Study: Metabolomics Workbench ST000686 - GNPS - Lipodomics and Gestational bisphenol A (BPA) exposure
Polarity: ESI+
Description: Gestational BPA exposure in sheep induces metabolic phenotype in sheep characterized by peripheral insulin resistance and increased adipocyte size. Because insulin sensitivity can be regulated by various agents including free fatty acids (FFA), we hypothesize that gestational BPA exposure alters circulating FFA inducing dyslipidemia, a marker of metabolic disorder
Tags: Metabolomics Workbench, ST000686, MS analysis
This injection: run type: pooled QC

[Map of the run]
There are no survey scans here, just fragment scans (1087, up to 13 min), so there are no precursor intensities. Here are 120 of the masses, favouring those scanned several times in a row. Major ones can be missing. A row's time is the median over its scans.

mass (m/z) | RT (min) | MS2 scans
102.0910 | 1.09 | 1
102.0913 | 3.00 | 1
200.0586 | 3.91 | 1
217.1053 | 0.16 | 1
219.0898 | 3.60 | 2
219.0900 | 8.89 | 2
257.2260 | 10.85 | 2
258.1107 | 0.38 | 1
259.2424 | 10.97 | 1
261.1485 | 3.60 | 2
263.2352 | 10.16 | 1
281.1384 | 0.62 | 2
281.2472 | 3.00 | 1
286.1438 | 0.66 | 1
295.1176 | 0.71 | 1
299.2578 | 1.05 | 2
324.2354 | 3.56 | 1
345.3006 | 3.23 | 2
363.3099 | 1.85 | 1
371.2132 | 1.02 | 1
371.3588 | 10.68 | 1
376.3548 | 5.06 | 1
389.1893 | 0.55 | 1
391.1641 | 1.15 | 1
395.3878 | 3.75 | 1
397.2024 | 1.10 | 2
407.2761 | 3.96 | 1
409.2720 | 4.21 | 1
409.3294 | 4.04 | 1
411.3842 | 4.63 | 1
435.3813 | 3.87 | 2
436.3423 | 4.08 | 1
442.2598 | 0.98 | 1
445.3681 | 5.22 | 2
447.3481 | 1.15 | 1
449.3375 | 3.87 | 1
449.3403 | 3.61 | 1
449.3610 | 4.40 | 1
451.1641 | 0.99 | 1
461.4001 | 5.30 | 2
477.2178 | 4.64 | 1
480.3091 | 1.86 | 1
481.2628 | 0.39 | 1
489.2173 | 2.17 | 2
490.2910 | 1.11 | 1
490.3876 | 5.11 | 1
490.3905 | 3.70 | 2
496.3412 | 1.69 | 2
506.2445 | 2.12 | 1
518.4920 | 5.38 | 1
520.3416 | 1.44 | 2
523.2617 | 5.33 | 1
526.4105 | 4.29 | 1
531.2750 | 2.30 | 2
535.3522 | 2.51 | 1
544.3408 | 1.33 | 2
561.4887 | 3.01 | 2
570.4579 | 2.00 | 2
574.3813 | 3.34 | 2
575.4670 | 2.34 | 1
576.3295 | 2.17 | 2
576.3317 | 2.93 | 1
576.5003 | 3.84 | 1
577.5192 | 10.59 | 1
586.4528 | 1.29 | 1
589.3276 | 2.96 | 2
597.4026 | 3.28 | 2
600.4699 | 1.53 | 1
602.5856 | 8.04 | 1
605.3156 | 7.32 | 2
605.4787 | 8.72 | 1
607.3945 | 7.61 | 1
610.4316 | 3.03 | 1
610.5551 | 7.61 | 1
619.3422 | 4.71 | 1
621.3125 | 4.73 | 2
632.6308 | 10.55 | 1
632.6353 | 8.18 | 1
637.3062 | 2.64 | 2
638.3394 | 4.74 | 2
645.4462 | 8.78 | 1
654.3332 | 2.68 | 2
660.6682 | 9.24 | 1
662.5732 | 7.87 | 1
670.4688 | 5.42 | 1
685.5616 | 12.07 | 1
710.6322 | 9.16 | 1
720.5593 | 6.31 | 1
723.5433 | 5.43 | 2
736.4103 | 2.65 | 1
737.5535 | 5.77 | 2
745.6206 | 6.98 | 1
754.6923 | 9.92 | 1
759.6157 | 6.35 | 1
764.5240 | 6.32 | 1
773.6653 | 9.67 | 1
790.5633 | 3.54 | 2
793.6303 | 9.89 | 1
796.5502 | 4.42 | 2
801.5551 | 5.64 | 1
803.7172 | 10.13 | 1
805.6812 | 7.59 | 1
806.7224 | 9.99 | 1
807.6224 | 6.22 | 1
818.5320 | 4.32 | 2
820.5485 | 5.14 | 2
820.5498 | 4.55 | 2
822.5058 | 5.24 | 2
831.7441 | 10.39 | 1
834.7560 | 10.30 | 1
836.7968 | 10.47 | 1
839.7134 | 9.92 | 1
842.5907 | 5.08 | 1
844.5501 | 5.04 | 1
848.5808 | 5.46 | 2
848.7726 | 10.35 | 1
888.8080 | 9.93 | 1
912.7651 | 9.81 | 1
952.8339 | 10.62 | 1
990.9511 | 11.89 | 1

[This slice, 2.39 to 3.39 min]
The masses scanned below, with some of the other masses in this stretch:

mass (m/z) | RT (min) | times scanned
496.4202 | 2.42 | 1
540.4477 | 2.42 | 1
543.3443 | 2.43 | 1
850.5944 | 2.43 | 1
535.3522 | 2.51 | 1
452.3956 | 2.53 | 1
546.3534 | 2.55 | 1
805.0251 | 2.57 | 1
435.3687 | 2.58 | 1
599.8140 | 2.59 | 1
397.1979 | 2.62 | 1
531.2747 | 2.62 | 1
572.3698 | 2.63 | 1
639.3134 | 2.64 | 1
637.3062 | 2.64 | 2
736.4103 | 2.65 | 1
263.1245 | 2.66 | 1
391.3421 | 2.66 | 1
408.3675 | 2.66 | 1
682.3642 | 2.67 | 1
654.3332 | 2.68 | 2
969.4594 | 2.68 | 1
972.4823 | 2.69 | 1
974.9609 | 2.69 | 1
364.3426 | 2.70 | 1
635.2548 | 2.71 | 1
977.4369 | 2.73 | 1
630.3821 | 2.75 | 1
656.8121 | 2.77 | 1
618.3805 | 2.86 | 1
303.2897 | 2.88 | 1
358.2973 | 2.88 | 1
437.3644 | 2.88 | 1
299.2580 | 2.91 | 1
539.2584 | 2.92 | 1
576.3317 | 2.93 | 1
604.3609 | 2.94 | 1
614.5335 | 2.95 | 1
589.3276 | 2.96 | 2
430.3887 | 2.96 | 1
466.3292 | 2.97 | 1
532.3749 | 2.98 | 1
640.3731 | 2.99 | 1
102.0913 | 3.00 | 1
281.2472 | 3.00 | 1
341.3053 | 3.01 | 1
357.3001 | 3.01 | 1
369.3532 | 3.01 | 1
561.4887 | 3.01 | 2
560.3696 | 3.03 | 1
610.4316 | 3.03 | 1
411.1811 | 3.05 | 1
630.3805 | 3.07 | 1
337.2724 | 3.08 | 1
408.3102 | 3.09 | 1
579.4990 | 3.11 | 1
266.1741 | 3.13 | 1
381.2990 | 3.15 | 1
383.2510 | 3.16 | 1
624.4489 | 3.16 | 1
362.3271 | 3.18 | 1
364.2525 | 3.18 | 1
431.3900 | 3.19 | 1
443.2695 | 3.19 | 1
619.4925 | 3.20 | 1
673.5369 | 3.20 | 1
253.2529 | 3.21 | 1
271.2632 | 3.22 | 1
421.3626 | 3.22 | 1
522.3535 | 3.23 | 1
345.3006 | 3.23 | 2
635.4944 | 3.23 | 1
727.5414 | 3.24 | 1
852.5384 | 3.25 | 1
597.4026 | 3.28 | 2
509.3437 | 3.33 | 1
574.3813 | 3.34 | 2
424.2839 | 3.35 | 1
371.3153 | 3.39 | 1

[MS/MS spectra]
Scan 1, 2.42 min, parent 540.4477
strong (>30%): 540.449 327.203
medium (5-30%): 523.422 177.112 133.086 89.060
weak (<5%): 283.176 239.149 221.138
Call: Likely formula C28H58O8 ([M+NH4]+, ion C28H62NO8+). (p = 0.87).
Candidates for C28H58O8 [M+NH4]+, with the chance of each:
CCCCCCCCCCCCCCOCCOCCOCCOCCOCCOCCOCCO, p=26%
CCCCCCCCCCCCC(C)OCCOCCOCCOCCOCCOCCOCCO (in silico), p=6%
other, p=68%
Peaks:
327.203 C14H31O8+
523.422 C28H59O8+ (NH3 lost)
540.449 precursor

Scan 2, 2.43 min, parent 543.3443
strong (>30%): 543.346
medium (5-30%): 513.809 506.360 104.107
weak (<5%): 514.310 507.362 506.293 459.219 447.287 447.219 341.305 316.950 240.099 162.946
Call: Fragments with one fitting formula: 104.107 C5H14NO+.

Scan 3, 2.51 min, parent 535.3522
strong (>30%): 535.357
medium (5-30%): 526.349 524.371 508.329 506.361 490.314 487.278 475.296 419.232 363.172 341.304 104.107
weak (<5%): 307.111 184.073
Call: Fragments with one fitting formula: 104.107 C5H14NO+.

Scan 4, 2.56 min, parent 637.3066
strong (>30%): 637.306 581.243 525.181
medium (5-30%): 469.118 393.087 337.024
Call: Best ion formula, uncertain: C33H51O8P2+. Another ion of the same compound would help confirm this. (p = 0.75).
Peaks:
393.087 C15H23O8P2+
469.118 C21H27O8P2+ (C12H24 lost)
525.181 C25H35O8P2+ (C8H16 lost)
581.243 C29H43O8P2+ (C4H8 lost)
637.306 precursor

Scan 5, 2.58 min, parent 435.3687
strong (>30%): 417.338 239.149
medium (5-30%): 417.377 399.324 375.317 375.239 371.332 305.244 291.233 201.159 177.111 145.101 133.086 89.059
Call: Best ion formula, uncertain: C24H51O6+. (p = 0.54).
Candidates for C24H50O6 [M+H]+, with the chance of each:
CCCCCCCCCCCCCCOCCOCCOCCOCCOCCO, p=38%
other, p=62%
Peaks:
145.101 C11H13+
239.149 C10H23O6+ (C14H28 lost)

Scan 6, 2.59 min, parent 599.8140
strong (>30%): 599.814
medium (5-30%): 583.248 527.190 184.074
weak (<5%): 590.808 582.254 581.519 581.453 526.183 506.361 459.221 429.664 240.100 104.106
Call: Fragments with one fitting formula: 104.106 C5H14NO+.

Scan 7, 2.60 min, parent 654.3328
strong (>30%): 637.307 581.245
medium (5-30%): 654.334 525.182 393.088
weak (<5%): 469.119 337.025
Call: Tentatively CC(C)(C)c1ccc(OP2(=O)OCC3(CO2)COP(=O)(Oc2ccc(C(C)(C)C)cc2C(C)(C)C)OC3)c(C(C)(C)C)c1 (C33H50O8P2, [M+NH4]+). (p = 0.63).
Candidates for C33H50O8P2 [M+NH4]+, with the chance of each:
CC(C)(C)c1ccc(OP2(=O)OCC3(CO2)COP(=O)(Oc2ccc(C(C)(C)C)cc2C(C)(C)C)OC3)c(C(C)(C)C)c1, p=63%
other, p=37%
Peaks:
337.025 C18H10O5P+
525.182 C25H35O8P2+ (C8H19N lost)
581.245 C29H43O8P2+ (C4H11N lost)
637.307 C33H51O8P2+ (NH3 lost)
654.334 precursor

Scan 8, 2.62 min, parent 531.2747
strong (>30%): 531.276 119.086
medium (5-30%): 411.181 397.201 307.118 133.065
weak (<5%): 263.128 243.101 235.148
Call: Tentative formulas, best first: C33H39O6+, score 0.54; C25H43N2O8S+, score 0.09. If C33H39O6+: fragments: 411.181 C24H27O6+, 397.201 C24H29O5+, 307.118 C16H19O6+, 263.128 C15H19O4+, 235.148 C18H19+, 133.065 C9H9O+, 119.086 C9H11+.

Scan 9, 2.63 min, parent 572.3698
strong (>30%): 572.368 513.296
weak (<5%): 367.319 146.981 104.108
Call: Likely formula C28H56NO7P ([M+Na]+, ion C28H56NNaO7P+). (p = 0.96). Class: Glycerophospholipids.
Peaks:
146.981 C2H5NaO4P+
513.296 C25H47NaO7P+ (C3H9N lost)
572.368 precursor

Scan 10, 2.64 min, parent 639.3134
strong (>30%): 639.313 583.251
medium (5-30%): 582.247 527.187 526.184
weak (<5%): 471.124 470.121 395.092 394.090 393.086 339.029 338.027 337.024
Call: Losses from the precursor: C4H8 to 583.251.

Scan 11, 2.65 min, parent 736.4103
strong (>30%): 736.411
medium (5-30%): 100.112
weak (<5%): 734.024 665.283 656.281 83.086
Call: Tentative formulas, best first: C35H62NO15+, score 0.11. Fragments with one fitting formula: 100.112 C6H14N+, 83.086 C6H11+.

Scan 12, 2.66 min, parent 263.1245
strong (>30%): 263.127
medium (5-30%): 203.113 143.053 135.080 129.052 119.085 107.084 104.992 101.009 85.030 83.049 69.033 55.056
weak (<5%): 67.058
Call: Fragments with one fitting formula: 119.085 C9H11+.

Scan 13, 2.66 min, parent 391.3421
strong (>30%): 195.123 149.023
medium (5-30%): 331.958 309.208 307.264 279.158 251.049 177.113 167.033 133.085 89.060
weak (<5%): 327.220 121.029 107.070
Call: Likely formula C22H46O5 ([M+H]+, ion C22H47O5+). (p = 0.90). Class: Organooxygen compounds.
Candidates for C22H46O5 [M+H]+, with the chance of each:
2-[2-[2-(2-tetradecoxyethoxy)ethoxy]ethoxy]ethanol, CCCCCCCCCCCCCCOCCOCCOCCOCCO, p=38%
CCCCCCCCCCCCC(C)OCCOCCOCCOCCO (in silico), p=3%
other, p=59%
Peaks:
107.070 C4H11O3+
195.123 C8H19O5+ (C14H28 lost)

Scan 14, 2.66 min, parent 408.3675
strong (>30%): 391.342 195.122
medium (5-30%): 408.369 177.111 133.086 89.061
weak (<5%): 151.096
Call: Elutes with scan 13, and the two masses fit one molecule, C22H46O5, as [M+H]+ there and [M+NH4]+ here. [M+NH4]+ of C22H46O5; a weak lead is 2-[2-[2-(2-tetradecoxyethoxy)ethoxy]ethoxy]ethanol, CCCCCCCCCCCCCCOCCOCCOCCOCCO or something close to it. (p = 0.51). Class: Organooxygen compounds.
Peaks:
151.096 C6H15O4+
195.122 C8H19O5+
391.342 C22H47O5+ (NH3 lost)
408.369 precursor

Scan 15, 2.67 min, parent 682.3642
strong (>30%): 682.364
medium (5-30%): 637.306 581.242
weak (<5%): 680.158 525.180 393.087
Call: Tentative formulas, best first: C31H56NO15+, score 0.59. If C31H56NO15+: peaks explained: 637.306 C29H49O15+, 581.242 C25H41O15+, 525.180 C21H33O15+, 393.087 C11H21O15+. Losses from the precursor: C2H7N to 637.306.

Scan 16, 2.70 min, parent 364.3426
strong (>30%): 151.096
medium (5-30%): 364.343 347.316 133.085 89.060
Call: Likely 2-[2-(2-tetradecoxyethoxy)ethoxy]ethanol, CCCCCCCCCCCCCCOCCOCCOCCO or a close isomer (C20H42O4, [M+NH4]+). (p = 0.72). Class: Organooxygen compounds.
Peaks:
151.096 C6H15O4+
347.316 C20H43O4+ (NH3 lost)
364.343 precursor

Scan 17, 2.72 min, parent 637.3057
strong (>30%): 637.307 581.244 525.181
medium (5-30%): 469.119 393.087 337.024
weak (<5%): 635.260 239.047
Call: Elutes with scan 7, and together they fit one molecule, C33H50O8P2, as [M+NH4]+ there and [M+H]+ here. The ion is then C33H51O8P2+.
Peaks:
393.087 C15H23O8P2+
469.119 C21H27O8P2+ (C12H24 lost)
525.181 C25H35O8P2+ (C8H16 lost)
581.244 C29H43O8P2+ (C4H8 lost)
637.307 precursor

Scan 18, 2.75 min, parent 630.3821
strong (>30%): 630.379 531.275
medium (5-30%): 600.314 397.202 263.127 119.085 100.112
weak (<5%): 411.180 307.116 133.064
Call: Tentative formulas, best first: C39H52NO6+, score 0.11. Fragments with one fitting formula: 119.085 C9H11+, 100.112 C6H14N+.

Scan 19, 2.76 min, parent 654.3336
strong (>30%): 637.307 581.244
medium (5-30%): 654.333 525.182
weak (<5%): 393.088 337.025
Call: Tentatively CC(C)(C)c1ccc(OP2(=O)OCC3(CO2)COP(=O)(Oc2ccc(C(C)(C)C)cc2C(C)(C)C)OC3)c(C(C)(C)C)c1 (C33H50O8P2, [M+NH4]+). (p = 0.63).
Candidates for C33H50O8P2 [M+NH4]+, with the chance of each:
CC(C)(C)c1ccc(OP2(=O)OCC3(CO2)COP(=O)(Oc2ccc(C(C)(C)C)cc2C(C)(C)C)OC3)c(C(C)(C)C)c1, p=63%
other, p=37%
Peaks:
525.182 C25H35O8P2+ (C8H19N lost)
581.244 C29H43O8P2+ (C4H11N lost)
637.307 C33H51O8P2+ (NH3 lost)
654.333 precursor

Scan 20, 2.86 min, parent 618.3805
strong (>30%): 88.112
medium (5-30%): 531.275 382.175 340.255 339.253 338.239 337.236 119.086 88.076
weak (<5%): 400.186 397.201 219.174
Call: Fragments with one fitting formula: 119.086 C9H11+, 88.112 C5H14N+, 88.076 C4H10NO+.

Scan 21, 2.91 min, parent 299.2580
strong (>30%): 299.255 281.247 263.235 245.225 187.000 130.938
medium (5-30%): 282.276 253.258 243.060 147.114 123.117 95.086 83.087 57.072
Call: Losses from the precursor: H2O to 281.247, 2 H2O to 263.235, 3 H2O to 245.225. Fragments with one fitting formula: 123.117 C9H15+, 95.086 C7H11+.

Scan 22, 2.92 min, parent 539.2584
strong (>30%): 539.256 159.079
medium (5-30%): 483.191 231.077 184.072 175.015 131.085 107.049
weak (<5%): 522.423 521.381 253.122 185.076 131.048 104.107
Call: Fragments with one fitting formula: 131.085 C10H11+, 104.107 C5H14NO+.

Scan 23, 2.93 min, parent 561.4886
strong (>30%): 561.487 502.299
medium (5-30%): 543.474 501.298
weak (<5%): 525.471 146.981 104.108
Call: Best ion formula, uncertain: C36H65O4+. A better scan would help confirm this.

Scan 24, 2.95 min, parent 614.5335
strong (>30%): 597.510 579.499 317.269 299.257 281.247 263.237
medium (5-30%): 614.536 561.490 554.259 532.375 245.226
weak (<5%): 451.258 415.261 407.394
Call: Likely formula C36H68O6 ([M+NH4]+, ion C36H72NO6+). (p = 0.89).
Peaks:
245.226 C18H29+
263.237 C18H31O+
281.247 C18H33O2+
299.257 C18H35O3+
317.269 C18H37O4+
561.490 C36H65O4+ (2 H2O + NH3 lost)
579.499 C36H67O5+ (H2O + NH3 lost)
597.510 C36H69O6+ (NH3 lost)
614.536 precursor

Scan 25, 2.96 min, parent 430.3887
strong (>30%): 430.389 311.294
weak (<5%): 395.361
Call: Best ion formula, uncertain: C25H52NO4+. (p = 0.85).
Peaks:
311.294 C20H39O2+ (C5H13NO2 lost)
430.389 precursor

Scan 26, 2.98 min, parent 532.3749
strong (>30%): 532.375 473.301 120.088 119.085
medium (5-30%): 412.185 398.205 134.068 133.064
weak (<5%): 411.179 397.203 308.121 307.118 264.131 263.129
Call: Best ion formula, uncertain: C26H56NNaO6P+. Another ion of the same compound would help confirm this. (p = 0.80).
Peaks:
119.085 C9H11+
133.064 C9H9O+
308.121 C10H24NNaO6P+
473.301 C23H47NaO6P+ (C3H9N lost)
532.375 precursor

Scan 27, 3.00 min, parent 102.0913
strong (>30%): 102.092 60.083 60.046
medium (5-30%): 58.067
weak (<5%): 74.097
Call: Best ion formula, uncertain: C5H12NO+.

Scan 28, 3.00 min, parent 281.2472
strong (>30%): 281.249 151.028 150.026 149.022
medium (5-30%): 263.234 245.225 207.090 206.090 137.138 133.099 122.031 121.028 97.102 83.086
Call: Losses from the precursor: 2 H2O to 245.225. Fragments with one fitting formula: 83.086 C6H11+.

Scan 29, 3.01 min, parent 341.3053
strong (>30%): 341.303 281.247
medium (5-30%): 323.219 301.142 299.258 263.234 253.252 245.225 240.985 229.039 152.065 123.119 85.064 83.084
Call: Best ion formula, uncertain: C21H41O3+. This spectrum alone may not be enough to confirm it. (p = 0.54).
Peaks:
85.064 C5H9O+
245.225 C18H29+
253.252 C17H33O+ (C4H8O2 lost)
281.247 C18H33O2+ (C3H8O lost)
299.258 C18H35O3+ (C3H6 lost)
341.303 precursor

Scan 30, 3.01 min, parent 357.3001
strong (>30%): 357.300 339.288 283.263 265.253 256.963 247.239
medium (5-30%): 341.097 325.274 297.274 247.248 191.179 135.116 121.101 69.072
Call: Lipid MG 18:1 (C21H40O4, [M+H]+); chains and positions are not fixed. A better scan would help confirm this. (p = 0.92).
Peaks:
121.101 C9H13+
135.116 C10H15+
191.179 C14H23+
265.253 C18H33O+ (C3H8O3 lost)
283.263 C18H35O2+ (C3H6O2 lost)
325.274 C20H37O3+ (CH4O lost)
339.288 C21H39O3+ (H2O lost)
357.300 precursor

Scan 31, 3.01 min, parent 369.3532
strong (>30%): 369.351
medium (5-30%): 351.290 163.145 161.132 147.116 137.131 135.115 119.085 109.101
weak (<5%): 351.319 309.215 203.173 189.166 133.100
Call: The ion is C27H45+.

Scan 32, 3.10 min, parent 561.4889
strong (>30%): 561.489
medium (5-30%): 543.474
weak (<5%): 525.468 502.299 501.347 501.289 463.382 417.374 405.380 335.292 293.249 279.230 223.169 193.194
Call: Best ion formula, uncertain: C36H65O4+. (p = 0.88).
Peaks:
193.194 C14H25+
223.169 C14H23O2+
279.230 C18H31O2+
417.374 C28H49O2+ (C8H16O2 lost)
525.468 C36H61O2+ (2 H2O lost)
543.474 C36H63O3+ (H2O lost)
561.489 precursor

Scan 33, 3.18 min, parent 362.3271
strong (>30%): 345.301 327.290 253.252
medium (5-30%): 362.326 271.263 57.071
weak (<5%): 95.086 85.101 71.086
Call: Probably MG 17:0, C20H40O4, as [M+NH4]+. (p = 0.83).
Peaks:
95.086 C7H11+
253.252 C17H33O+
271.263 C17H35O2+ (C3H9NO2 lost)
327.290 C20H39O3+ (H2O + NH3 lost)
345.301 C20H41O4+ (NH3 lost)
362.326 precursor

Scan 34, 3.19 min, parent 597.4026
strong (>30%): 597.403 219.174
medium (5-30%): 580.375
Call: Tentative formulas, best first: C34H53N4O5+, score 0.33.

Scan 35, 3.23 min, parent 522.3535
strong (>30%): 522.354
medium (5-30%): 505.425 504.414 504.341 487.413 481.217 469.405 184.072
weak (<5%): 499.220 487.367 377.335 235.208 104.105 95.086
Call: Best ion formula, uncertain: C26H53NO7P+. A better scan would help confirm this.

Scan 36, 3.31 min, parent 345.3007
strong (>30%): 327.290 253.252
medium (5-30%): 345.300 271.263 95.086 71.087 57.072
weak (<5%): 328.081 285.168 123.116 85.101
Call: Appears at about the same time as scan 33, and the two masses fit one molecule, C20H40O4, as [M+NH4]+ there and [M+H]+ here. A weak lead: MG 17:0, C20H40O4, [M+H]+. (p = 0.62).
Peaks:
95.086 C7H11+
253.252 C17H33O+ (C3H8O3 lost)
271.263 C17H35O2+ (C3H6O2 lost)
327.290 C20H39O3+ (H2O lost)
345.300 precursor

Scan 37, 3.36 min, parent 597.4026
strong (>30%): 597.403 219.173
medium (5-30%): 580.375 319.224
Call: Tentative formulas, best first: C34H53N4O5+, score 0.23.

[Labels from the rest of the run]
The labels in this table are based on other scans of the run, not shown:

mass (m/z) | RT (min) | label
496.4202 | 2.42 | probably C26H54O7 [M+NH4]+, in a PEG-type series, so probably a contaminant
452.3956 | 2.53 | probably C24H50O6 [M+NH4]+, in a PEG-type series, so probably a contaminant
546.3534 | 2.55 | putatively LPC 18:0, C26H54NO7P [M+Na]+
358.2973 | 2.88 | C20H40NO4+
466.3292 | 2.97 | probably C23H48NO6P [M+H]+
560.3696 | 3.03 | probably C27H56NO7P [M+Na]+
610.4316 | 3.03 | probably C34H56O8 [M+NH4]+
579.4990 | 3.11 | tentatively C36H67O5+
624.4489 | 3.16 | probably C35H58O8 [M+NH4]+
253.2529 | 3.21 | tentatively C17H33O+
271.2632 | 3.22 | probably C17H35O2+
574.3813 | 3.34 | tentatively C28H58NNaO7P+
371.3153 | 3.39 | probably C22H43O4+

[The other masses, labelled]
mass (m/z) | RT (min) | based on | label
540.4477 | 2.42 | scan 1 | probably C28H58O8 [M+NH4]+, in a PEG-type series, so probably a contaminant
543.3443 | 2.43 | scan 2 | unknown
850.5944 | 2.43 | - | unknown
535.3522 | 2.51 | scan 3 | unknown
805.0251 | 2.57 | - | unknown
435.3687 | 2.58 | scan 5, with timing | probably [M+H]+ of the molecule that gives 452.3956 (C24H50O6), in a PEG-type series, so probably a contaminant
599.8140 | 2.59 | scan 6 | unknown
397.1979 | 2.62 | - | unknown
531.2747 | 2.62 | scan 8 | unknown
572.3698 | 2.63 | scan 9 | probably C28H56NO7P [M+Na]+
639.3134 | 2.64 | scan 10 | unknown
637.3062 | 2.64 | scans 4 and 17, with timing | probably [M+H]+ of the molecule that gives 654.3332 (C33H50O8P2), usually a lab contaminant
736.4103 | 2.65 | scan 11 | unknown
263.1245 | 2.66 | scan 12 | unknown
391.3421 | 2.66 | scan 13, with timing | probably [M+H]+ of the molecule that gives 408.3675 (C22H46O5), usually a lab contaminant
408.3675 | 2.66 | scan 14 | tentatively 2-[2-[2-(2-tetradecoxyethoxy)ethoxy]ethoxy]ethanol or an isomer, C22H46O5 [M+NH4]+, usually a lab contaminant
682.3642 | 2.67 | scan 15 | unknown
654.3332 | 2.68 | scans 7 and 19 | tentatively CC(C)(C)c1ccc(OP2(=O)OCC3(CO2)COP(=O)(Oc2ccc(C(C)(C)C)cc2C(C)(C)C)OC3)c(C(C)(C)C)c1, C33H50O8P2 [M+NH4]+, usually a lab contaminant
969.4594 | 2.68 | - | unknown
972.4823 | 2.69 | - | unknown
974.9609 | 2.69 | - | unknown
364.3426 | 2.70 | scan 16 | likely 2-[2-(2-tetradecoxyethoxy)ethoxy]ethanol or an isomer, C20H42O4 [M+NH4]+, usually a lab contaminant
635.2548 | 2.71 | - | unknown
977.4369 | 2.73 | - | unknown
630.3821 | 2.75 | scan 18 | unknown
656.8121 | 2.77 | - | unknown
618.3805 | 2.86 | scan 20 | unknown
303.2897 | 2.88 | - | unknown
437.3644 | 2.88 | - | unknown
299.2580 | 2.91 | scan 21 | unknown
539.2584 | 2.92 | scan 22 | unknown
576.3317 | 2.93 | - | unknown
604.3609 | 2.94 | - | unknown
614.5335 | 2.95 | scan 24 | probably C36H68O6 [M+NH4]+
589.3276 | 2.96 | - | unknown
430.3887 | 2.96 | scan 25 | tentatively C25H52NO4+
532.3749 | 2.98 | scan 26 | tentatively C26H56NNaO6P+
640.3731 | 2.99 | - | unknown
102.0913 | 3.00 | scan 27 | tentatively C5H12NO+
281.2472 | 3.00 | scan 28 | unknown
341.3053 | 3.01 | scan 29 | tentatively C21H41O3+
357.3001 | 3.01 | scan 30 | likely MG 18:1, C21H40O4 [M+H]+
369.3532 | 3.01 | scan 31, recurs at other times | probably C27H45+ (perhaps background, or a peak's tail)
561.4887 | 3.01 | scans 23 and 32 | tentatively C36H65O4+
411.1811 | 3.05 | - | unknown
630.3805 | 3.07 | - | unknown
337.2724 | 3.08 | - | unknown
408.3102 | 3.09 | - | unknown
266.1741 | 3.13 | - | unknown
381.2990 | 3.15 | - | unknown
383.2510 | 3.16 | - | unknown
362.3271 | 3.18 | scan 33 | likely MG 17:0, C20H40O4 [M+NH4]+
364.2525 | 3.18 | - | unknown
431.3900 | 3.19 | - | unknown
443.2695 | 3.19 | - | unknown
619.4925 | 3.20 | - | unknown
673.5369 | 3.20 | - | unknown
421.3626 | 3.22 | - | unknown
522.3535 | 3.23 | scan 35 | tentatively C26H53NO7P+
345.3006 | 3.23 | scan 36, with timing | probably [M+H]+ of the molecule that gives 362.3271 (likely MG 17:0)
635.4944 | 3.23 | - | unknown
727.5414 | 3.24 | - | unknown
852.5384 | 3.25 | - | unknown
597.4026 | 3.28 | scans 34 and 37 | unknown
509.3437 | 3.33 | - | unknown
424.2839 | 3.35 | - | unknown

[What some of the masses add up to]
- At 2.53 min, 2 masses probably come from one molecule, C24H50O6, in a PEG-type series, so probably a contaminant: 452.3956 [M+NH4]+ and 435.3687 [M+H]+.
- At 2.66 min, 2 masses probably come from one molecule, tentatively 2-[2-[2-(2-tetradecoxyethoxy)ethoxy]ethoxy]ethanol or an isomer (C22H46O5), usually a lab contaminant: 408.3675 [M+NH4]+ and 391.3421 [M+H]+.
- At 2.68 min, 2 masses probably come from one molecule, tentatively CC(C)(C)c1ccc(OP2(=O)OCC3(CO2)COP(=O)(Oc2ccc(C(C)(C)C)cc2C(C)(C)C)OC3)c(C(C)(C)C)c1 (C33H50O8P2), usually a lab contaminant: 654.3332 [M+NH4]+ and 637.3062 [M+H]+.
- At 3.18 min, 2 masses probably come from one molecule, likely MG 17:0 (C20H40O4): 362.3271 [M+NH4]+ and 345.3006 [M+H]+.